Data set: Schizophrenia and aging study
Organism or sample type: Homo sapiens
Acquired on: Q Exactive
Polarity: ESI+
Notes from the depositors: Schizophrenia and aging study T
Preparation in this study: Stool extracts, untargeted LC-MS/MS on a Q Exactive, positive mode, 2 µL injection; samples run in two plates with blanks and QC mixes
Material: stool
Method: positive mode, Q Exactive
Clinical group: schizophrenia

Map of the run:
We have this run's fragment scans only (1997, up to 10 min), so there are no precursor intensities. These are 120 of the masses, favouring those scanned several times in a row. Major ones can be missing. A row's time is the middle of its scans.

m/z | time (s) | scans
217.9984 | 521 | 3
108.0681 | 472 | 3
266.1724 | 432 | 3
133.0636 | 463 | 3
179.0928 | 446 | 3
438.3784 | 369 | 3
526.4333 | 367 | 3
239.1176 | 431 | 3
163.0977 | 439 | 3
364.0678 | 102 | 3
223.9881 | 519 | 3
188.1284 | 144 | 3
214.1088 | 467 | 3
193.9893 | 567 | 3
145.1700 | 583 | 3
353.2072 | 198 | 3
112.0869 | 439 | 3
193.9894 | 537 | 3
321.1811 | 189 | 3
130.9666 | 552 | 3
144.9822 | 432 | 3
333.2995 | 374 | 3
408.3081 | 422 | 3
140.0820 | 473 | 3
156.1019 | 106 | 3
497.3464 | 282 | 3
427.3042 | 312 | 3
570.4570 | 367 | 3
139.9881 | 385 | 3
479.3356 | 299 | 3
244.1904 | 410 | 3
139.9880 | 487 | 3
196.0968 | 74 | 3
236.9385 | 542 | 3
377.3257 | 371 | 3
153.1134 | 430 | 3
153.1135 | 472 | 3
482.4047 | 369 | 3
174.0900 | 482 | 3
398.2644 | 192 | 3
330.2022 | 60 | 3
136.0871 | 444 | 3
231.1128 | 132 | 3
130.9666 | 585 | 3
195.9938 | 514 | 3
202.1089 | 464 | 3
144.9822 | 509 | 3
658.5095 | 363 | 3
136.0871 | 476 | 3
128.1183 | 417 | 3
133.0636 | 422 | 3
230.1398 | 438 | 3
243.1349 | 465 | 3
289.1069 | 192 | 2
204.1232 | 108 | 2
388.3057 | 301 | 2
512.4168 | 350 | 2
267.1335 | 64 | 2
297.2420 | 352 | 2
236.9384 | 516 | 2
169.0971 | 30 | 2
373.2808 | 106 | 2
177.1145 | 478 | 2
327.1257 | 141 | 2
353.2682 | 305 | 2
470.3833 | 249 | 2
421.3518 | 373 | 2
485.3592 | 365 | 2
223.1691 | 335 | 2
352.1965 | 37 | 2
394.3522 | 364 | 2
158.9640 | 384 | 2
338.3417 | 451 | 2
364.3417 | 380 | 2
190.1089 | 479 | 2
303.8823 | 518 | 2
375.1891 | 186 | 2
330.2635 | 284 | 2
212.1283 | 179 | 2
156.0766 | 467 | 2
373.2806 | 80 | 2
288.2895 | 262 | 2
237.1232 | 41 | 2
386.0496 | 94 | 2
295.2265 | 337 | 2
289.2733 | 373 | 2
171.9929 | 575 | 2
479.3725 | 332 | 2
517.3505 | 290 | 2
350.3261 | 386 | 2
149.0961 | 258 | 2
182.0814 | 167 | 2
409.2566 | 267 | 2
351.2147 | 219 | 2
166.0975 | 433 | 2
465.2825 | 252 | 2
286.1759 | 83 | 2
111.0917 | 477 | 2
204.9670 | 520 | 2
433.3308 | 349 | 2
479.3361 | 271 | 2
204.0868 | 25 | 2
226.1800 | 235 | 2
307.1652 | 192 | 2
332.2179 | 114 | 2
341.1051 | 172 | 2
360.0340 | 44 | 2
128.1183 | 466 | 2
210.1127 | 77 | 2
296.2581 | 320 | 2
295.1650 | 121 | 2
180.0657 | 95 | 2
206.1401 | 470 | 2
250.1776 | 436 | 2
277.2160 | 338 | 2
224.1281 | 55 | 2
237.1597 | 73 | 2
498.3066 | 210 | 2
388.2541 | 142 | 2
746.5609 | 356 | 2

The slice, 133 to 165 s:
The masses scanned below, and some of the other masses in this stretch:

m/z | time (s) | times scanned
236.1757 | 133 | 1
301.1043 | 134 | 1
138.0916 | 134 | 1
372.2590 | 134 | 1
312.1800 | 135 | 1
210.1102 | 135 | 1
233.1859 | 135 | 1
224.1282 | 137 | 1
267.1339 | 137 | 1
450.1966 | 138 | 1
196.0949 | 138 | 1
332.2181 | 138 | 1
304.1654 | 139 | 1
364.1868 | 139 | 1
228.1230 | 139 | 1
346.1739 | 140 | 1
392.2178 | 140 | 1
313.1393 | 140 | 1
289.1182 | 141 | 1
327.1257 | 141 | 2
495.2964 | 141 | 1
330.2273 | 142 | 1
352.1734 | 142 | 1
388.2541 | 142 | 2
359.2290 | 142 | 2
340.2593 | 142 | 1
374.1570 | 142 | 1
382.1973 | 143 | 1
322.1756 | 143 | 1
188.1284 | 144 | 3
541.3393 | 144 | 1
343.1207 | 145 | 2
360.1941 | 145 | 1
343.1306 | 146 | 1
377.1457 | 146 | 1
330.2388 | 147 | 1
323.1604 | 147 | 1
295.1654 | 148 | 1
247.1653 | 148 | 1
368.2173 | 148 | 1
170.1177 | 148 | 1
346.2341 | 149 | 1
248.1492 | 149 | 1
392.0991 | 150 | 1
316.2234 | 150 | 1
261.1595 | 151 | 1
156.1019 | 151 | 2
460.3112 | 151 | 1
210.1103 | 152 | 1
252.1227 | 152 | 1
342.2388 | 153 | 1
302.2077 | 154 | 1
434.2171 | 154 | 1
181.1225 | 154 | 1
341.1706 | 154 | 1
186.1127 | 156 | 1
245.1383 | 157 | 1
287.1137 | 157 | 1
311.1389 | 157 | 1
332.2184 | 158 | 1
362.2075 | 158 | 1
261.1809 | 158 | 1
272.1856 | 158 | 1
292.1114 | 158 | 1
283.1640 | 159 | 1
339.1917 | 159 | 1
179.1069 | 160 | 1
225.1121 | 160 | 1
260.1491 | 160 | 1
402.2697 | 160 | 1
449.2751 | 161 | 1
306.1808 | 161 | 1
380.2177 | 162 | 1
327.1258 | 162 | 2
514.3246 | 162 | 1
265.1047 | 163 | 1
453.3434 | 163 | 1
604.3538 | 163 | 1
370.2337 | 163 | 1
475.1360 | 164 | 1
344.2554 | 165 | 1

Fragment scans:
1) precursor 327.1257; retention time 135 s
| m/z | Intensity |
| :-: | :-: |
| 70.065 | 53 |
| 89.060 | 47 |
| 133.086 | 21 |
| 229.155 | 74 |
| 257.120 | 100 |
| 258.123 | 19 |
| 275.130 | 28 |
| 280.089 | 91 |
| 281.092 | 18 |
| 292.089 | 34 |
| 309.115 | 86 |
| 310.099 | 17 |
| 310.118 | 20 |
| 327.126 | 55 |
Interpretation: Ion C19H20ClN2O+, likely [M+H]+ of C19H19ClN2O; structure open.
Peak formulas, by exact mass: 70.065 = C4H8N+; 257.120 = C19H15N+•; 280.089 = C18H15ClN+ (CH5NO lost); 292.089 = C19H15ClN+ (H2O + NH3 lost); 309.115 = C19H18ClN2+ (H2O lost); 310.099 = C19H17ClNO+ (NH3 lost); 327.126 = C19H20ClN2O+ precursor
Possible structures for C19H19ClN2O [M+H]+ (probability): OC1Cc2cccnc2C(=C2CCNCC2)c2ccc(Cl)cc21 0.08; OC1Cc2cc(Cl)ccc2C(=C2CCNCC2)c2ncccc21 0.07; other 0.85

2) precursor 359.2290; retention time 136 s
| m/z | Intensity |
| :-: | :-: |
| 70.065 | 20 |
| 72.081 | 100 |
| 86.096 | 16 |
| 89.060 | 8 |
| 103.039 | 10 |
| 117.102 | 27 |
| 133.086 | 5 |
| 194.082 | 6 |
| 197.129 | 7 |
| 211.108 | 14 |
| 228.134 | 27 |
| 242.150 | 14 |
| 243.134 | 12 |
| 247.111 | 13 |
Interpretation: Ion C16H31N4O5+, likely [M+H]+ of C16H30N4O5; structure open.
Peak formulas, by exact mass: 70.065 = C4H8N+; 72.081 = C4H10N+; 86.096 = C5H12N+; 89.060 = C4H9O2+; 103.039 = C4H7O3+; 117.102 = C5H13N2O+; 133.086 = C6H13O3+; 194.082 = C10H12NO3+; 197.129 = C10H17N2O2+; 211.108 = C10H15N2O3+; 228.134 = C10H18N3O3+; 242.150 = C11H20N3O3+; 243.134 = C11H19N2O4+
Possible structures for C16H30N4O5 [M+H]+ (probability): Val-Gln-Ile, CCC(C)C(NC(=O)C(CCC(N)=O)NC(=O)C(N)C(C)C)C(=O)O 0.15; Val-Gln-Leu, CC(C)CC(NC(=O)C(CCC(N)=O)NC(=O)C(N)C(C)C)C(=O)O 0.13; other 0.72

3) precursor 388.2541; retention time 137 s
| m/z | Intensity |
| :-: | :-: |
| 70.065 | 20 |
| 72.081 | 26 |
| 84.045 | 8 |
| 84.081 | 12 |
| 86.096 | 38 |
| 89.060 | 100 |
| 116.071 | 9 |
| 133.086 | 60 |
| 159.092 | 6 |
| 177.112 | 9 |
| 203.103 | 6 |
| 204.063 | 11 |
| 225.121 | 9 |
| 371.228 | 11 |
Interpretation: The ion is C16H38NO9+. Likely class: Organooxygen compounds.
Peak formulas, by exact mass: 89.060 = C4H9O2+; 133.086 = C6H13O3+; 177.112 = C8H17O4+; 371.228 = C16H35O9+ (NH3 lost)

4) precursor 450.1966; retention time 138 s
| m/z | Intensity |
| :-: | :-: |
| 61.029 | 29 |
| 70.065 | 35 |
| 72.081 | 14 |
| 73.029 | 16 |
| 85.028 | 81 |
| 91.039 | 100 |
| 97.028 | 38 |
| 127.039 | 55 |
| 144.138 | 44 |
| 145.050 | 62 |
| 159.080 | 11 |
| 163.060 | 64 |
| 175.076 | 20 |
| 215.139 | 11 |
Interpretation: The ion is C19H32NO11+.
Peak formulas, by exact mass: 61.029 = C2H5O2+; 73.029 = C3H5O2+; 85.028 = C4H5O2+; 91.039 = C3H7O3+; 97.028 = C5H5O2+; 127.039 = C6H7O3+; 145.050 = C6H9O4+; 159.080 = C11H11O+; 163.060 = C6H11O5+; 175.076 = C11H11O2+

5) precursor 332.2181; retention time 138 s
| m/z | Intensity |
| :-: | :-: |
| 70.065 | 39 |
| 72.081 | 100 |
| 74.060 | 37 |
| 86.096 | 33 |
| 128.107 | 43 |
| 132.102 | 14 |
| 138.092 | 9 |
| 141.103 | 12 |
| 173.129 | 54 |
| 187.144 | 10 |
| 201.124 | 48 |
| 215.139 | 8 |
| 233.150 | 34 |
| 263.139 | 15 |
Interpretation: Ion C15H30N3O5+, likely [M+H]+ of C15H29N3O5; structure open.
Peak formulas, by exact mass: 70.065 = C4H8N+; 72.081 = C4H10N+; 74.060 = C3H8NO+; 86.096 = C5H12N+; 128.107 = C7H14NO+; 132.102 = C6H14NO2+; 138.092 = C8H12NO+; 141.103 = C7H13N2O+; 173.129 = C8H17N2O2+; 187.144 = C9H19N2O2+; 201.124 = C9H17N2O3+; 215.139 = C10H19N2O3+; 233.150 = C10H21N2O4+ (C5H9NO lost)
Possible structures for C15H29N3O5 [M+H]+ (probability): Val-Thr-Leu, CC(C)CC(NC(=O)C(NC(=O)C(N)C(C)C)C(C)O)C(=O)O 0.13; Val-Thr-Ile, CCC(C)C(NC(=O)C(NC(=O)C(N)C(C)C)C(C)O)C(=O)O 0.05; other 0.82

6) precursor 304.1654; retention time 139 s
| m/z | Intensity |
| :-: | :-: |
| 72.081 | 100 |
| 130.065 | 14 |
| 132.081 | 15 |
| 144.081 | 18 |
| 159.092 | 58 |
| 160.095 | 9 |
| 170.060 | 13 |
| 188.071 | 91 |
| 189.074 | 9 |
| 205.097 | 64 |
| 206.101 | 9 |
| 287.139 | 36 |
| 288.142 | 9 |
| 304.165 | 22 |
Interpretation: Level 3: C16H21N3O3 | [M+H]+ | Val-trp or isomer | c12ccccc1c(CC(NC(=O)C(N)C(C)C)C(=O)O)c[nH]2.
Peak formulas, by exact mass: 72.081 = C4H10N+; 130.065 = C9H8N+; 132.081 = C9H10N+; 144.081 = C10H10N+; 159.092 = C10H11N2+; 170.060 = C11H8NO+; 188.071 = C11H10NO2+; 205.097 = C11H13N2O2+ (C5H9NO lost); 287.139 = C16H19N2O3+ (NH3 lost); 304.165 = C16H22N3O3+ precursor

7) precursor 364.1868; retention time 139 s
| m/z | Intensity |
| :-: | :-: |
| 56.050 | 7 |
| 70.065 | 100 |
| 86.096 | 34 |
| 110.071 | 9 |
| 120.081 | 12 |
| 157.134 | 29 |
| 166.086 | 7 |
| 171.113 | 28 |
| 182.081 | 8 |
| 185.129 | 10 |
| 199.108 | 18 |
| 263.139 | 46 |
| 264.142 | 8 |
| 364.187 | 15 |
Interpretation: Likely Thr-Pro-Phe, CC(O)C(N)C(=O)N1CCCC1C(=O)NC(Cc1ccccc1)C(=O)O or a close isomer (C18H25N3O5, [M+H]+).
Peak formulas, by exact mass: 56.050 = C3H6N+; 70.065 = C4H8N+; 86.096 = C5H12N+; 110.071 = C5H8N3+; 120.081 = C8H10N+; 157.134 = C8H17N2O+; 166.086 = C9H12NO2+; 171.113 = C8H15N2O2+; 182.081 = C9H12NO3+; 185.129 = C9H17N2O2+; 199.108 = C9H15N2O3+; 263.139 = C14H19N2O3+; 364.187 = C18H26N3O5+ precursor

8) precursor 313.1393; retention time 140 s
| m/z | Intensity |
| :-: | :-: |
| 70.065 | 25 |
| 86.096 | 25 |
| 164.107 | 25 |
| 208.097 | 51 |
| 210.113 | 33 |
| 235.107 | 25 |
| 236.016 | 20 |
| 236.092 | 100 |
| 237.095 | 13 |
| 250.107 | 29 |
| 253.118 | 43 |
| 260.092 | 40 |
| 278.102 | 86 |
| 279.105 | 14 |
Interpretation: Tentative composition C14H21N2O6+.
Peak formulas, by exact mass: 70.065 = C4H8N+; 86.096 = C5H12N+; 164.107 = C10H14NO+; 208.097 = C11H14NO3+; 210.113 = C11H16NO3+; 235.107 = C12H15N2O3+ (C2H6O3 lost); 236.092 = C12H14NO4+ (C2H7NO2 lost); 250.107 = C13H16NO4+ (CH5NO2 lost); 253.118 = C12H17N2O4+ (C2H4O2 lost); 260.092 = C14H14NO4+ (2 H2O + NH3 lost); 278.102 = C14H16NO5+ (H2O + NH3 lost)

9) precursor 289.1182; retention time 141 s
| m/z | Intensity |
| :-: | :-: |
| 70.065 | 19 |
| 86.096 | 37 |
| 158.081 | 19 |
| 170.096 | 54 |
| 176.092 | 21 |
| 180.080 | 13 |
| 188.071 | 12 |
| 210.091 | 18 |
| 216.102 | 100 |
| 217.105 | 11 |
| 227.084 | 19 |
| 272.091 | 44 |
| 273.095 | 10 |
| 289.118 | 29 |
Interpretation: Ion C15H17N2O4+, likely [M+H]+ of C15H16N2O4; structure open.
Peak formulas, by exact mass: 70.065 = C4H8N+; 86.096 = C5H12N+; 158.081 = C7H12NO3+; 170.096 = C12H12N+; 180.080 = C13H10N+; 188.071 = C11H10NO2+; 210.091 = C14H12NO+ (CH5NO3 lost); 216.102 = C13H14NO2+ (C2H3NO2 lost); 272.091 = C15H14NO4+ (NH3 lost); 289.118 = C15H17N2O4+ precursor
Possible structures for C15H16N2O4 [M+H]+ (probability): O=C(O)CCC1NC(C(=O)O)Cc2c1[nH]c1ccccc21 0.41; O=C(O)CCC1(C(=O)O)NCCc2c1[nH]c1ccccc21 0.04; other 0.55

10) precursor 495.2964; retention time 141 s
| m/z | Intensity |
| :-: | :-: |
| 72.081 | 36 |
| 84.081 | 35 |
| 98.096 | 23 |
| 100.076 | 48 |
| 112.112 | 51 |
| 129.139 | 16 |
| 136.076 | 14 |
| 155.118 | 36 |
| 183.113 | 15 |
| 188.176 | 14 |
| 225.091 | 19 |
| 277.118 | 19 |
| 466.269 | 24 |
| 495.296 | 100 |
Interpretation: Ion C28H39N4O4+, likely [M+H]+ of C28H38N4O4; structure open. Likely class: Macrolactams.
Peak formulas, by exact mass: 72.081 = C4H10N+; 84.081 = C5H10N+; 98.096 = C6H12N+; 100.076 = C5H10NO+; 112.112 = C7H14N+; 129.139 = C7H17N2+; 136.076 = C8H10NO+; 155.118 = C8H15N2O+; 183.113 = C9H15N2O2+; 188.176 = C9H22N3O+; 225.091 = C15H13O2+; 277.118 = C14H17N2O4+; 466.269 = C27H36N3O4+ (CH3N lost); 495.296 = C28H39N4O4+ precursor
Possible structures for C28H38N4O4 [M+H]+ (probability): O=C1CC2NCCCNCCCCN(CCCN1)C(=O)CCc1ccc(O)c(c1)Oc1ccc2cc1 (in silico) 0.17; O=C1CC2NCCCNCCCCN(CCCN1)C(=O)C(Cc1ccc(O)cc1)c1cc2ccc1O (in silico) 0.03; other 0.80

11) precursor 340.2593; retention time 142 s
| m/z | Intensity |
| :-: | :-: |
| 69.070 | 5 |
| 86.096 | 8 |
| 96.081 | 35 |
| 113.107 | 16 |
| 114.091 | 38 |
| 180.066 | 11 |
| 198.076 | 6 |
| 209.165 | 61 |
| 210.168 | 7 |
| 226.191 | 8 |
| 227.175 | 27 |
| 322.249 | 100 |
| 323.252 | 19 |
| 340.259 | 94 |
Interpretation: Tentative composition C18H34N3O3+.
Peak formulas, by exact mass: 69.070 = C5H9+; 86.096 = C5H12N+; 96.081 = C6H10N+; 113.107 = C6H13N2+; 114.091 = C6H12NO+; 180.066 = C9H10NO3+; 209.165 = C12H21N2O+; 226.191 = C12H24N3O+; 227.175 = C12H23N2O2+; 322.249 = C18H32N3O2+ (H2O lost); 340.259 = C18H34N3O3+ precursor
Possible structures for C18H33N3O3 [M+H]+ (probability): O=C1CCCCCNC(=O)CCCCCNC(=O)CCCCCN1 0.38; other 0.62

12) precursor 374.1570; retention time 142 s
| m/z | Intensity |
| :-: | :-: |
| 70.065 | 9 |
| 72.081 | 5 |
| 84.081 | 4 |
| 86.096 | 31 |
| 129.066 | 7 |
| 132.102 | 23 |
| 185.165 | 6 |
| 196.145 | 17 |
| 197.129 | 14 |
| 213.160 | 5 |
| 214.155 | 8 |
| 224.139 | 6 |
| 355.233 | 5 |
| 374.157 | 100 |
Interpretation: Tentative composition C18H25NNaO6+. Another ion of the same compound would help confirm this.
Peak formulas, by exact mass: 70.065 = C4H8N+; 72.081 = C4H10N+; 84.081 = C5H10N+; 86.096 = C5H12N+; 132.102 = C6H14NO2+; 374.157 = C18H25NNaO6+ precursor

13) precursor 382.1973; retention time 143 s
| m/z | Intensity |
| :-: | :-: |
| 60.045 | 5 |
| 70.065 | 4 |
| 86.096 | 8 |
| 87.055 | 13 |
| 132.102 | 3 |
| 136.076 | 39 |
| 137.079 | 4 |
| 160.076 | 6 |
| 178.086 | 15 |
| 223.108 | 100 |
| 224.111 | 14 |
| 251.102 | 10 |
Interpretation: [M+H]+ of C18H27N3O6; a weak lead is Ser-Tyr-Ile, CCC(C)C(NC(=O)C(Cc1ccc(O)cc1)NC(=O)C(N)CO)C(=O)O or something close to it. Likely class: Polypeptides.
Peak formulas, by exact mass: 60.045 = C2H6NO+; 86.096 = C5H12N+; 87.055 = C3H7N2O+; 136.076 = C8H10NO+; 160.076 = C10H10NO+; 178.086 = C10H12NO2+; 223.108 = C11H15N2O3+; 251.102 = C12H15N2O4+
Possible structures for C18H27N3O6 [M+H]+ (probability): Ser-Tyr-Ile, CCC(C)C(NC(=O)C(Cc1ccc(O)cc1)NC(=O)C(N)CO)C(=O)O 0.18; Ser-Tyr-Leu, CC(C)CC(NC(=O)C(Cc1ccc(O)cc1)NC(=O)C(N)CO)C(=O)O 0.13; other 0.69

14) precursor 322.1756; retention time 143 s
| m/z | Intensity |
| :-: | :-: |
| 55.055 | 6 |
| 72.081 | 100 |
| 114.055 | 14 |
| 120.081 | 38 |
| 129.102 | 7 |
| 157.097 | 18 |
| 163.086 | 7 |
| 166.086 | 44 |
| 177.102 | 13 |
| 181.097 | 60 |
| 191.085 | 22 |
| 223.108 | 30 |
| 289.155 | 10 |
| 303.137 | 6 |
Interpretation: [M+H]+ of C16H23N3O4; a weak lead is Val-Gly-Phe, CC(C)C(N)C(=O)NCC(=O)NC(Cc1ccccc1)C(=O)O or something close to it.
Peak formulas, by exact mass: 55.055 = C4H7+; 72.081 = C4H10N+; 114.055 = C5H8NO2+; 120.081 = C8H10N+; 129.102 = C6H13N2O+; 157.097 = C7H13N2O2+; 163.086 = C9H11N2O+; 166.086 = C9H12NO2+; 177.102 = C10H13N2O+; 181.097 = C9H13N2O2+; 191.085 = C15H11+; 223.108 = C11H15N2O3+ (C5H9NO lost)

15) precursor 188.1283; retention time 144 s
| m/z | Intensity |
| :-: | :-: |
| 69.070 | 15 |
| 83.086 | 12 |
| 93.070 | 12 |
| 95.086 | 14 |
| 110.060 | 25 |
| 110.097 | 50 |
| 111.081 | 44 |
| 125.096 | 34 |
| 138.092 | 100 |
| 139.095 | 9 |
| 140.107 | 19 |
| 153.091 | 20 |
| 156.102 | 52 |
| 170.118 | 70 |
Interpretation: Ion C9H18NO3+, likely [M+H]+ of C9H17NO3; structure open.
Peak formulas, by exact mass: 69.070 = C5H9+; 83.086 = C6H11+; 93.070 = C7H9+; 95.086 = C7H11+ (C2H7NO3 lost); 110.060 = C6H8NO+; 110.097 = C7H12N+ (C2H6O3 lost); 111.081 = C7H11O+ (C2H7NO2 lost); 125.096 = C8H13O+ (CH5NO2 lost); 138.092 = C8H12NO+; 140.107 = C8H14NO+ (CH4O2 lost); 153.091 = C9H13O2+ (H2O + NH3 lost); 156.102 = C8H14NO2+ (CH4O lost); 170.118 = C9H16NO2+ (H2O lost)

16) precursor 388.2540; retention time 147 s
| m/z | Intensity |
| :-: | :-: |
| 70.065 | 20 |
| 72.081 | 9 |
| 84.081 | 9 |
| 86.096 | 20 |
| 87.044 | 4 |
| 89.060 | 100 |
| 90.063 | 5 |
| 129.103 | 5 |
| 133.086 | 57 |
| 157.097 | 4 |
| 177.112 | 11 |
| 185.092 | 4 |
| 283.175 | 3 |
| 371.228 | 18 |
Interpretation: The ion is C16H38NO9+.
Peak formulas, by exact mass: 87.044 = C4H7O2+; 89.060 = C4H9O2+; 133.086 = C6H13O3+; 177.112 = C8H17O4+; 371.228 = C16H35O9+ (NH3 lost)

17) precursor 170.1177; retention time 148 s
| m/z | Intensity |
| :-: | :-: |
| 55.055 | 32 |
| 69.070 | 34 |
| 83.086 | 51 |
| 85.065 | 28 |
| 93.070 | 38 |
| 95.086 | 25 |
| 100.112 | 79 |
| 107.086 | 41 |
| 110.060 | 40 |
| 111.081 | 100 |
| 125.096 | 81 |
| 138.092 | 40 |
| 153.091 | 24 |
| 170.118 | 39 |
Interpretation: Comes out with scan 15, and the two masses fit one molecule, C9H17NO3, as [M+H]+ there and [M+H-H2O]+ here. The ion is then C9H16NO2+.
Peak formulas, by exact mass: 55.055 = C4H7+; 69.070 = C5H9+; 83.086 = C6H11+ (C3H5NO2 lost); 85.065 = C5H9O+ (C4H7NO lost); 93.070 = C7H9+ (C2H7NO2 lost); 95.086 = C7H11+ (C2H5NO2 lost); 100.112 = C6H14N+ (C3H2O2 lost); 107.086 = C8H11+ (CH5NO2 lost); 110.060 = C6H8NO+ (C3H8O lost); 111.081 = C7H11O+ (C2H5NO lost); 125.096 = C8H13O+ (CH3NO lost); 138.092 = C8H12NO+ (CH4O lost); 153.091 = C9H13O2+ (NH3 lost); 170.118 = C9H16NO2+ precursor

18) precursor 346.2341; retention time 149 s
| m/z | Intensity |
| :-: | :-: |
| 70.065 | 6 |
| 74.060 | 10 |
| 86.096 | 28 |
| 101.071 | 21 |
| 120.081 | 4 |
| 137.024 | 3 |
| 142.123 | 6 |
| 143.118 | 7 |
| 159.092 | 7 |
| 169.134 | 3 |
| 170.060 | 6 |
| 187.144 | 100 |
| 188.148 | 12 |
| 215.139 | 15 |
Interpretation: Ion C16H32N3O5+, likely [M+H]+ of C16H31N3O5; structure open.
Peak formulas, by exact mass: 70.065 = C4H8N+; 74.060 = C3H8NO+; 86.096 = C5H12N+; 101.071 = C4H9N2O+; 142.123 = C8H16NO+; 143.118 = C7H15N2O+; 159.092 = C10H11N2+; 170.060 = C11H8NO+; 187.144 = C9H19N2O2+; 215.139 = C10H19N2O3+
Possible structures for C16H31N3O5 [M+H]+ (probability): Thr-Ile-Ile, CCC(C)C(NC(=O)C(NC(=O)C(N)C(C)O)C(C)CC)C(=O)O 0.13; Thr-Ile-Leu, CCC(C)C(NC(=O)C(N)C(C)O)C(=O)NC(CC(C)C)C(=O)O 0.07; Thr-Leu-Ile, CCC(C)C(NC(=O)C(CC(C)C)NC(=O)C(N)C(C)O)C(=O)O 0.05; other 0.75

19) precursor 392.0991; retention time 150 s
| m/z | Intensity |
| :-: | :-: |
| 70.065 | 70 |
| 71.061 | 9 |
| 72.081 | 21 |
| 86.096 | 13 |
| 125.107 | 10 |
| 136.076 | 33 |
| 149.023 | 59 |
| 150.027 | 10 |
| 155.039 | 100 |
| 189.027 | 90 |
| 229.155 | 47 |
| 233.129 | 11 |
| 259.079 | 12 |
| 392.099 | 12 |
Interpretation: Fragments with one fitting formula: 136.076 C8H10NO+, 125.107 C7H13N2+, 86.096 C5H12N+, 72.081 C4H10N+, 71.061 C3H7N2+, 70.065 C4H8N+.

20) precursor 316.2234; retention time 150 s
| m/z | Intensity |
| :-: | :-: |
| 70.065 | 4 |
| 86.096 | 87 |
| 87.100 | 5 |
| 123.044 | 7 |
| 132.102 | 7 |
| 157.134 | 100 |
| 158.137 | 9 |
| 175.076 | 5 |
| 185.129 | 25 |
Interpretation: Ion C15H30N3O4+, likely [M+H]+ of C15H29N3O4; structure open.
Peak formulas, by exact mass: 70.065 = C4H8N+; 86.096 = C5H12N+; 123.044 = C7H7O2+; 132.102 = C6H14NO2+; 157.134 = C8H17N2O+; 185.129 = C9H17N2O2+
Possible structures for C15H29N3O4 [M+H]+ (probability): Ala-Ile-Ile, CCC(C)C(NC(=O)C(NC(=O)C(C)N)C(C)CC)C(=O)O 0.08; Ala-Ile-Leu, CCC(C)C(NC(=O)C(C)N)C(=O)NC(CC(C)C)C(=O)O 0.06; Ala-Leu-Ile, CCC(C)C(NC(=O)C(CC(C)C)NC(=O)C(C)N)C(=O)O 0.05; Ala-Leu-Leu, CC(C)CC(NC(=O)C(CC(C)C)NC(=O)C(C)N)C(=O)O 0.03; other 0.78

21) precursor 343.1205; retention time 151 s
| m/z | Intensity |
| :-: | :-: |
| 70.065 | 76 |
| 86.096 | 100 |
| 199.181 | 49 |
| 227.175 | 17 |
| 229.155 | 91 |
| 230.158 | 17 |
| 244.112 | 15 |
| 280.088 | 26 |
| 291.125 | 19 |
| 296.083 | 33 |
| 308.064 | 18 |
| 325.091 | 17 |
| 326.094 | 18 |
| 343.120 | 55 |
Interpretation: Neutral losses: NH3 to 326.094. Fragments with one fitting formula: 86.096 C5H12N+, 70.065 C4H8N+.

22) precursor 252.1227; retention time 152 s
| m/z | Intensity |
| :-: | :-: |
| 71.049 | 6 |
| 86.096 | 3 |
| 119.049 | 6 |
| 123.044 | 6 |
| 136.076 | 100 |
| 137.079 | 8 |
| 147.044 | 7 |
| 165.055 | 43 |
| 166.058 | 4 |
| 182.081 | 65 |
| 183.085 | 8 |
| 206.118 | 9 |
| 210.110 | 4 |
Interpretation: Tyr-C4:0, C13H17NO4, [M+H]+, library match (level 2). SMILES CCCC(=O)NC(Cc1ccc(O)cc1)C(=O)O Regioisomers cannot be ruled out by MS2.
Peak formulas, by exact mass: 71.049 = C4H7O+; 119.049 = C8H7O+; 123.044 = C7H7O2+; 136.076 = C8H10NO+ tyrosine immonium; 147.044 = C9H7O2+; 165.055 = C9H9O3+ (C4H9NO lost); 182.081 = C9H12NO3+ (C4H6O lost); 206.118 = C12H16NO2+ (CH2O2 lost)

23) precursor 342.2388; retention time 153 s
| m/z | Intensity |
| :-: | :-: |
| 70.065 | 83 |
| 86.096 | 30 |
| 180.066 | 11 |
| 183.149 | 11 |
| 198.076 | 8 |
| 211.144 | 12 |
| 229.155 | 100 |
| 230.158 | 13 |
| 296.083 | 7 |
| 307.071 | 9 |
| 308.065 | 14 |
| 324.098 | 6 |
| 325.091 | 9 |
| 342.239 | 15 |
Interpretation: C17H31N3O4, [M+H]+: diprotin A or an isomer (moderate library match). CCC(C)C(N)C(=O)N1CCCC1C(=O)NC(C(=O)O)C(C)CC.
Peak formulas, by exact mass: 70.065 = C4H8N+; 86.096 = C5H12N+; 183.149 = C10H19N2O+; 211.144 = C11H19N2O2+; 229.155 = C11H21N2O3+; 342.239 = C17H32N3O4+ precursor

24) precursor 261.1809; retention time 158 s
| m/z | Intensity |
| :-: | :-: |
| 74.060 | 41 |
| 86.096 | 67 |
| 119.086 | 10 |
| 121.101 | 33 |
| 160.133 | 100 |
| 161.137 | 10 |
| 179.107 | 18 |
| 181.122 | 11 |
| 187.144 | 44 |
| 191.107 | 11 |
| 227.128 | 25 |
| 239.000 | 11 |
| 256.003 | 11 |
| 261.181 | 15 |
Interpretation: Formula only (level 4): C12H24N2O4, [M+H]+.
Peak formulas, by exact mass: 74.060 = C3H8NO+; 86.096 = C5H12N+; 119.086 = C9H11+; 121.101 = C9H13+; 160.133 = C8H18NO2+; 179.107 = C11H15O2+; 181.122 = C11H17O2+; 187.144 = C9H19N2O2+ (C3H6O2 lost); 261.181 = C12H25N2O4+ precursor

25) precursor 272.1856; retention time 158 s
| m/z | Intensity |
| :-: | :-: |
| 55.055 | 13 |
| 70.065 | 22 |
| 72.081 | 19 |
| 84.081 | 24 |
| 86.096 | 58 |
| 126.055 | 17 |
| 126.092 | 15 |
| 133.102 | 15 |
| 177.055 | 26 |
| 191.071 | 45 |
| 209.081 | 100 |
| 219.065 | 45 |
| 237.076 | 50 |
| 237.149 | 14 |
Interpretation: The ion is C14H26NO4+. A better scan would help confirm this.

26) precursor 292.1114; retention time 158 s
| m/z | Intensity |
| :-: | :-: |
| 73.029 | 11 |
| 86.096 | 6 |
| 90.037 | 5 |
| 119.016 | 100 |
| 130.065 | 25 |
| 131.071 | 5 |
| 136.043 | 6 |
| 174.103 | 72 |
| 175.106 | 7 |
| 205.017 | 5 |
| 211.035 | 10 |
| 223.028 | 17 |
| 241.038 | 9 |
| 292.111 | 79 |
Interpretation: Tentative composition C14H18N3O2S+.
Peak formulas, by exact mass: 73.029 = C3H5O2+; 86.096 = C5H12N+; 90.037 = C3H8NS+; 119.016 = C4H7O2S+; 130.065 = C9H8N+; 136.043 = C4H10NO2S+; 174.103 = C10H12N3+; 292.111 = C14H18N3O2S+ precursor

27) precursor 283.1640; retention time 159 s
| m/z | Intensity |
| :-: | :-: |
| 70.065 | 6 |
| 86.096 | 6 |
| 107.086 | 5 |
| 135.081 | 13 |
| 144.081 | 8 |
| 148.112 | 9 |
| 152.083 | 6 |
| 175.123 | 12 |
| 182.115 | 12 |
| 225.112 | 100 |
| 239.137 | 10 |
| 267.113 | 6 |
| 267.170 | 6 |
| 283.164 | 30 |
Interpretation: Fragments with one fitting formula: 148.112 C10H14N+, 135.081 C9H11O+, 107.086 C8H11+, 86.096 C5H12N+, 70.065 C4H8N+.

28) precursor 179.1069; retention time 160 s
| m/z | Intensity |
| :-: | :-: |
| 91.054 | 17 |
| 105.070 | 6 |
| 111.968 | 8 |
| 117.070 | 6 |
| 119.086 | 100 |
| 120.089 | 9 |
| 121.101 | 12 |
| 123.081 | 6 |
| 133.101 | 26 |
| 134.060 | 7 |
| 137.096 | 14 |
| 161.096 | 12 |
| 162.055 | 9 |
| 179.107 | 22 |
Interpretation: The ion is C11H15O2+.
Peak formulas, by exact mass: 91.054 = C7H7+ (C4H8O2 lost); 105.070 = C8H9+ (C3H6O2 lost); 117.070 = C9H9+ (C2H6O2 lost); 119.086 = C9H11+ (C2H4O2 lost); 121.101 = C9H13+ (C2H2O2 lost); 123.081 = C8H11O+ (C3H4O lost); 133.101 = C10H13+ (CH2O2 lost); 137.096 = C9H13O+ (C2H2O lost); 161.096 = C11H13O+ (H2O lost); 179.107 = C11H15O2+ precursor

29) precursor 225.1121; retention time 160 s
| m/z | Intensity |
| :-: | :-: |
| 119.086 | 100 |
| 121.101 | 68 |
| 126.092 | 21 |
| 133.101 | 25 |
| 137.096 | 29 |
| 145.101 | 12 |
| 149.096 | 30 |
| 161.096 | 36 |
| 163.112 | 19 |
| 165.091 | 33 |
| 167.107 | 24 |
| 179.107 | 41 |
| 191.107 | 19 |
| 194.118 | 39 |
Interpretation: The ion is C12H17O4+.
Peak formulas, by exact mass: 119.086 = C9H11+; 121.101 = C9H13+; 133.101 = C10H13+ (C2H4O4 lost); 137.096 = C9H13O+ (C3H4O3 lost); 145.101 = C11H13+ (CH4O4 lost); 149.096 = C10H13O+ (C2H4O3 lost); 161.096 = C11H13O+ (CH2O2 + H2O lost); 163.112 = C11H15O+ (CH2O3 lost); 165.091 = C10H13O2+ (C2H4O2 lost); 167.107 = C10H15O2+ (C2H2O2 lost); 179.107 = C11H15O2+ (CH2O2 lost)

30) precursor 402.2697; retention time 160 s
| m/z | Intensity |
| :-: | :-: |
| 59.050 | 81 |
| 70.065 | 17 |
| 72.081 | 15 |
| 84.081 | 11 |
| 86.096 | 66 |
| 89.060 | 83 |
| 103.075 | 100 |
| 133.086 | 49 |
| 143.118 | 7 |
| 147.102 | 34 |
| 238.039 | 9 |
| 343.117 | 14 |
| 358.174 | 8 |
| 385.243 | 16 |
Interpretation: The ion is C17H40NO9+.
Peak formulas, by exact mass: 59.050 = C3H7O+; 89.060 = C4H9O2+; 103.075 = C5H11O2+; 133.086 = C6H13O3+; 147.102 = C7H15O3+; 385.243 = C17H37O9+ (NH3 lost)

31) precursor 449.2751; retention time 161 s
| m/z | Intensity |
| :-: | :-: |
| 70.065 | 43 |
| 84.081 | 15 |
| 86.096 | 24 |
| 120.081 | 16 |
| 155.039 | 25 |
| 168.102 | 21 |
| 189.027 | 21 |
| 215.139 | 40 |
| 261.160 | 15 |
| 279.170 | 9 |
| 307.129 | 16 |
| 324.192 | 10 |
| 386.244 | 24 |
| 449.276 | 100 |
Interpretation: Tentative composition C23H37N4O5+. This spectrum alone may not be enough to confirm it.
Peak formulas, by exact mass: 70.065 = C4H8N+; 84.081 = C5H10N+; 86.096 = C5H12N+; 120.081 = C8H10N+; 168.102 = C9H14NO2+; 215.139 = C10H19N2O3+; 261.160 = C15H21N2O2+; 279.170 = C15H23N2O3+; 307.129 = C15H19N2O5+; 324.192 = C16H26N3O4+; 386.244 = C22H32N3O3+ (CH5NO2 lost); 449.276 = C23H37N4O5+ precursor

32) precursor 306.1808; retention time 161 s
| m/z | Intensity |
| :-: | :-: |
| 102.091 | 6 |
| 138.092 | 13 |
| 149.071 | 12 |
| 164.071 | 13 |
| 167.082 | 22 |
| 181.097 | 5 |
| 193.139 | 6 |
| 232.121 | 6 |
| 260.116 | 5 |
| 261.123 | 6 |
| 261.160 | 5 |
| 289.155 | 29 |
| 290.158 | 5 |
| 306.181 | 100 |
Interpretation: Tentative composition C16H24N3O3+.
Peak formulas, by exact mass: 102.091 = C5H12NO+; 138.092 = C8H12NO+; 149.071 = C8H9N2O+; 164.071 = C9H10NO2+; 167.082 = C8H11N2O2+; 181.097 = C9H13N2O2+; 232.121 = C13H16N2O2+•; 260.116 = C14H16N2O3+•; 261.123 = C14H17N2O3+ (C2H7N lost); 261.160 = C15H21N2O2+ (CH3NO lost); 289.155 = C16H21N2O3+ (NH3 lost); 306.181 = C16H24N3O3+ precursor

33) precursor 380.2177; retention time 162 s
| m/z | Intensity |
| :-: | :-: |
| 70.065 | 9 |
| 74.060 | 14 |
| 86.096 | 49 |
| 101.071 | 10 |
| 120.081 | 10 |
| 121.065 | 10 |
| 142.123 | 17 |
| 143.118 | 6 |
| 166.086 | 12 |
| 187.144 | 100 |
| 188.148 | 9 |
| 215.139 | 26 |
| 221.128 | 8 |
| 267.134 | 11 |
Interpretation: Ion C19H30N3O5+, likely [M+H]+ of C19H29N3O5; structure open.
Peak formulas, by exact mass: 70.065 = C4H8N+; 74.060 = C3H8NO+; 86.096 = C5H12N+; 101.071 = C4H9N2O+; 120.081 = C8H10N+; 121.065 = C8H9O+; 142.123 = C8H16NO+; 143.118 = C7H15N2O+; 166.086 = C9H12NO2+; 187.144 = C9H19N2O2+; 215.139 = C10H19N2O3+; 221.128 = C12H17N2O2+; 267.134 = C13H19N2O4+
Possible structures for C19H29N3O5 [M+H]+ (probability): Thr-Ile-Phe, CCC(C)C(NC(=O)C(N)C(C)O)C(=O)NC(Cc1ccccc1)C(=O)O 0.44; Thr-Leu-Phe, CC(C)CC(NC(=O)C(N)C(C)O)C(=O)NC(Cc1ccccc1)C(=O)O 0.07; other 0.49

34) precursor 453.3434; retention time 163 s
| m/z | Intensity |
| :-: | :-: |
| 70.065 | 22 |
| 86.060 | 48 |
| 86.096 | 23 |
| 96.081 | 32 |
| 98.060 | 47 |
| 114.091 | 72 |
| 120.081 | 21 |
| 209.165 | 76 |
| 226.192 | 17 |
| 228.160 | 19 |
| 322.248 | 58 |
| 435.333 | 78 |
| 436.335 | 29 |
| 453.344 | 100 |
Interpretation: Tentative composition C24H45N4O4+.
Peak formulas, by exact mass: 70.065 = C4H8N+; 86.060 = C4H8NO+; 86.096 = C5H12N+; 96.081 = C6H10N+; 98.060 = C5H8NO+; 114.091 = C6H12NO+; 120.081 = C8H10N+; 209.165 = C12H21N2O+; 226.192 = C12H24N3O+; 228.160 = C12H22NO3+; 322.248 = C18H32N3O2+; 435.333 = C24H43N4O3+ (H2O lost); 453.344 = C24H45N4O4+ precursor

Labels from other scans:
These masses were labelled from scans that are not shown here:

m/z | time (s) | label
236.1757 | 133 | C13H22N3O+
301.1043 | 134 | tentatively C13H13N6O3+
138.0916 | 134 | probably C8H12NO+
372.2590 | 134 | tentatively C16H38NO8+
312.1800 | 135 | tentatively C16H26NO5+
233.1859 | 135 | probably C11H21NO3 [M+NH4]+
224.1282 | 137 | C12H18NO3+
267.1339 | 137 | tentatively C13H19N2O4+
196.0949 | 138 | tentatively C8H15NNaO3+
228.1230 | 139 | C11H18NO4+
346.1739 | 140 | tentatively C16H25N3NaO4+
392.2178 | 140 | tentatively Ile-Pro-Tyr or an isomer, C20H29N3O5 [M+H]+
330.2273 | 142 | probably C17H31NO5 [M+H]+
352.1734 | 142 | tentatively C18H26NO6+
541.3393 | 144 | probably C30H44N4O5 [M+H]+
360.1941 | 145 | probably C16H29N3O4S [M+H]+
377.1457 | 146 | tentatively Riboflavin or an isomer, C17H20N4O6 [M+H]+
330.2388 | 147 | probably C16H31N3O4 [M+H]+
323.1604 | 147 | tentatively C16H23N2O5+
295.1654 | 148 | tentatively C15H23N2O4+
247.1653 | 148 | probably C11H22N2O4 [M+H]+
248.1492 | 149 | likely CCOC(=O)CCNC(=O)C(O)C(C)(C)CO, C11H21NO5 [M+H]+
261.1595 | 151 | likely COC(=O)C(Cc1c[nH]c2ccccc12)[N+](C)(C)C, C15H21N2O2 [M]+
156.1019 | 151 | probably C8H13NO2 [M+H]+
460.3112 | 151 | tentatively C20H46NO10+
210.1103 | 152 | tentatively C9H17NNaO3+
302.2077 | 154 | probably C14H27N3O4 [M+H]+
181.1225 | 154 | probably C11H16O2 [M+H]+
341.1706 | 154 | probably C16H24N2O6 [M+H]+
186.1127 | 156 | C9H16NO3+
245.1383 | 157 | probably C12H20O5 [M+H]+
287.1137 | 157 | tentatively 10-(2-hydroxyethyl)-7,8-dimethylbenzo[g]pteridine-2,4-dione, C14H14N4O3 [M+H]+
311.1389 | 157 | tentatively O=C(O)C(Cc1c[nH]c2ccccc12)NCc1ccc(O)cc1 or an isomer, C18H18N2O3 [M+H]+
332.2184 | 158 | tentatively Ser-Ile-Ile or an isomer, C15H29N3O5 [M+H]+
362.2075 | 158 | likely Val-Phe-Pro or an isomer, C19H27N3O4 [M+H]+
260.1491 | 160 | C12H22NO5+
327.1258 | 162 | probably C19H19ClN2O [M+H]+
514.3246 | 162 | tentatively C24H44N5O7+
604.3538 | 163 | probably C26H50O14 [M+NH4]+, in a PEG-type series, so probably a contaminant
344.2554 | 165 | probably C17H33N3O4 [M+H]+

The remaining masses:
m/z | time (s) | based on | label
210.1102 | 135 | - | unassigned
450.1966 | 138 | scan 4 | C19H32NO11+
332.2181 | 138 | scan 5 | probably C15H29N3O5 [M+H]+
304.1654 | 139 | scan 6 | tentatively Val-trp or an isomer, C16H21N3O3 [M+H]+
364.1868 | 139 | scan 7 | likely Thr-Pro-Phe or an isomer, C18H25N3O5 [M+H]+
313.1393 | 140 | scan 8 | tentatively C14H21N2O6+
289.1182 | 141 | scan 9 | probably C15H16N2O4 [M+H]+
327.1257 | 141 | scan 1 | probably C19H19ClN2O [M+H]+
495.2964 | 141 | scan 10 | probably C28H38N4O4 [M+H]+
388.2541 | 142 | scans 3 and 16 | C16H38NO9+
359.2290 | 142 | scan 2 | probably C16H30N4O5 [M+H]+
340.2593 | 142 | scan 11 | tentatively C18H34N3O3+
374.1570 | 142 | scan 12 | tentatively C18H25NNaO6+
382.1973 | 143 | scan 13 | tentatively Ser-Tyr-Ile or an isomer, C18H27N3O6 [M+H]+
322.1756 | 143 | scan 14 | tentatively Val-Gly-Phe or an isomer, C16H23N3O4 [M+H]+
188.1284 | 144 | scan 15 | probably C9H17NO3 [M+H]+
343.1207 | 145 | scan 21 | unassigned
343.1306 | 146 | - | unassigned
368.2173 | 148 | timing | probably [M+Na]+ of the molecule that gives 346.2341 (C16H31N3O5)
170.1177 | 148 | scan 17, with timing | probably [M+H-H2O]+ of the molecule that gives 188.1284 (C9H17NO3)
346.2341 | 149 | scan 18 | probably C16H31N3O5 [M+H]+
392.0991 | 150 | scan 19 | unassigned
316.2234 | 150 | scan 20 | probably C15H29N3O4 [M+H]+
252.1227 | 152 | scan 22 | putatively Tyr-C4:0, C13H17NO4 [M+H]+
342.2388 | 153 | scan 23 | tentatively diprotin A or an isomer, C17H31N3O4 [M+H]+
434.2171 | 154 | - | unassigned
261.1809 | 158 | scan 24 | probably C12H24N2O4 [M+H]+
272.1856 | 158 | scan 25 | probably C14H26NO4+
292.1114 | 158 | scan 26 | tentatively C14H18N3O2S+
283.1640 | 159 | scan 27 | unassigned
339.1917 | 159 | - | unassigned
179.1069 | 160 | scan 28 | C11H15O2+
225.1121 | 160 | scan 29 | C12H17O4+
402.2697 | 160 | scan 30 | C17H40NO9+
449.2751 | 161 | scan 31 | tentatively C23H37N4O5+
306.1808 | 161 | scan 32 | tentatively C16H24N3O3+
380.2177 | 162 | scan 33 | probably C19H29N3O5 [M+H]+
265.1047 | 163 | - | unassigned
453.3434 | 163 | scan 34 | tentatively C24H45N4O4+
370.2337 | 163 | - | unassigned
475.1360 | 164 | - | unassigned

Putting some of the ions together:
- At 144 s, 2 masses probably come from one molecule, C9H17NO3: 188.1284 [M+H]+ and 170.1177 [M+H-H2O]+.
- At 149 s, 2 masses probably come from one molecule, C16H31N3O5: 346.2341 [M+H]+ and 368.2173 [M+Na]+.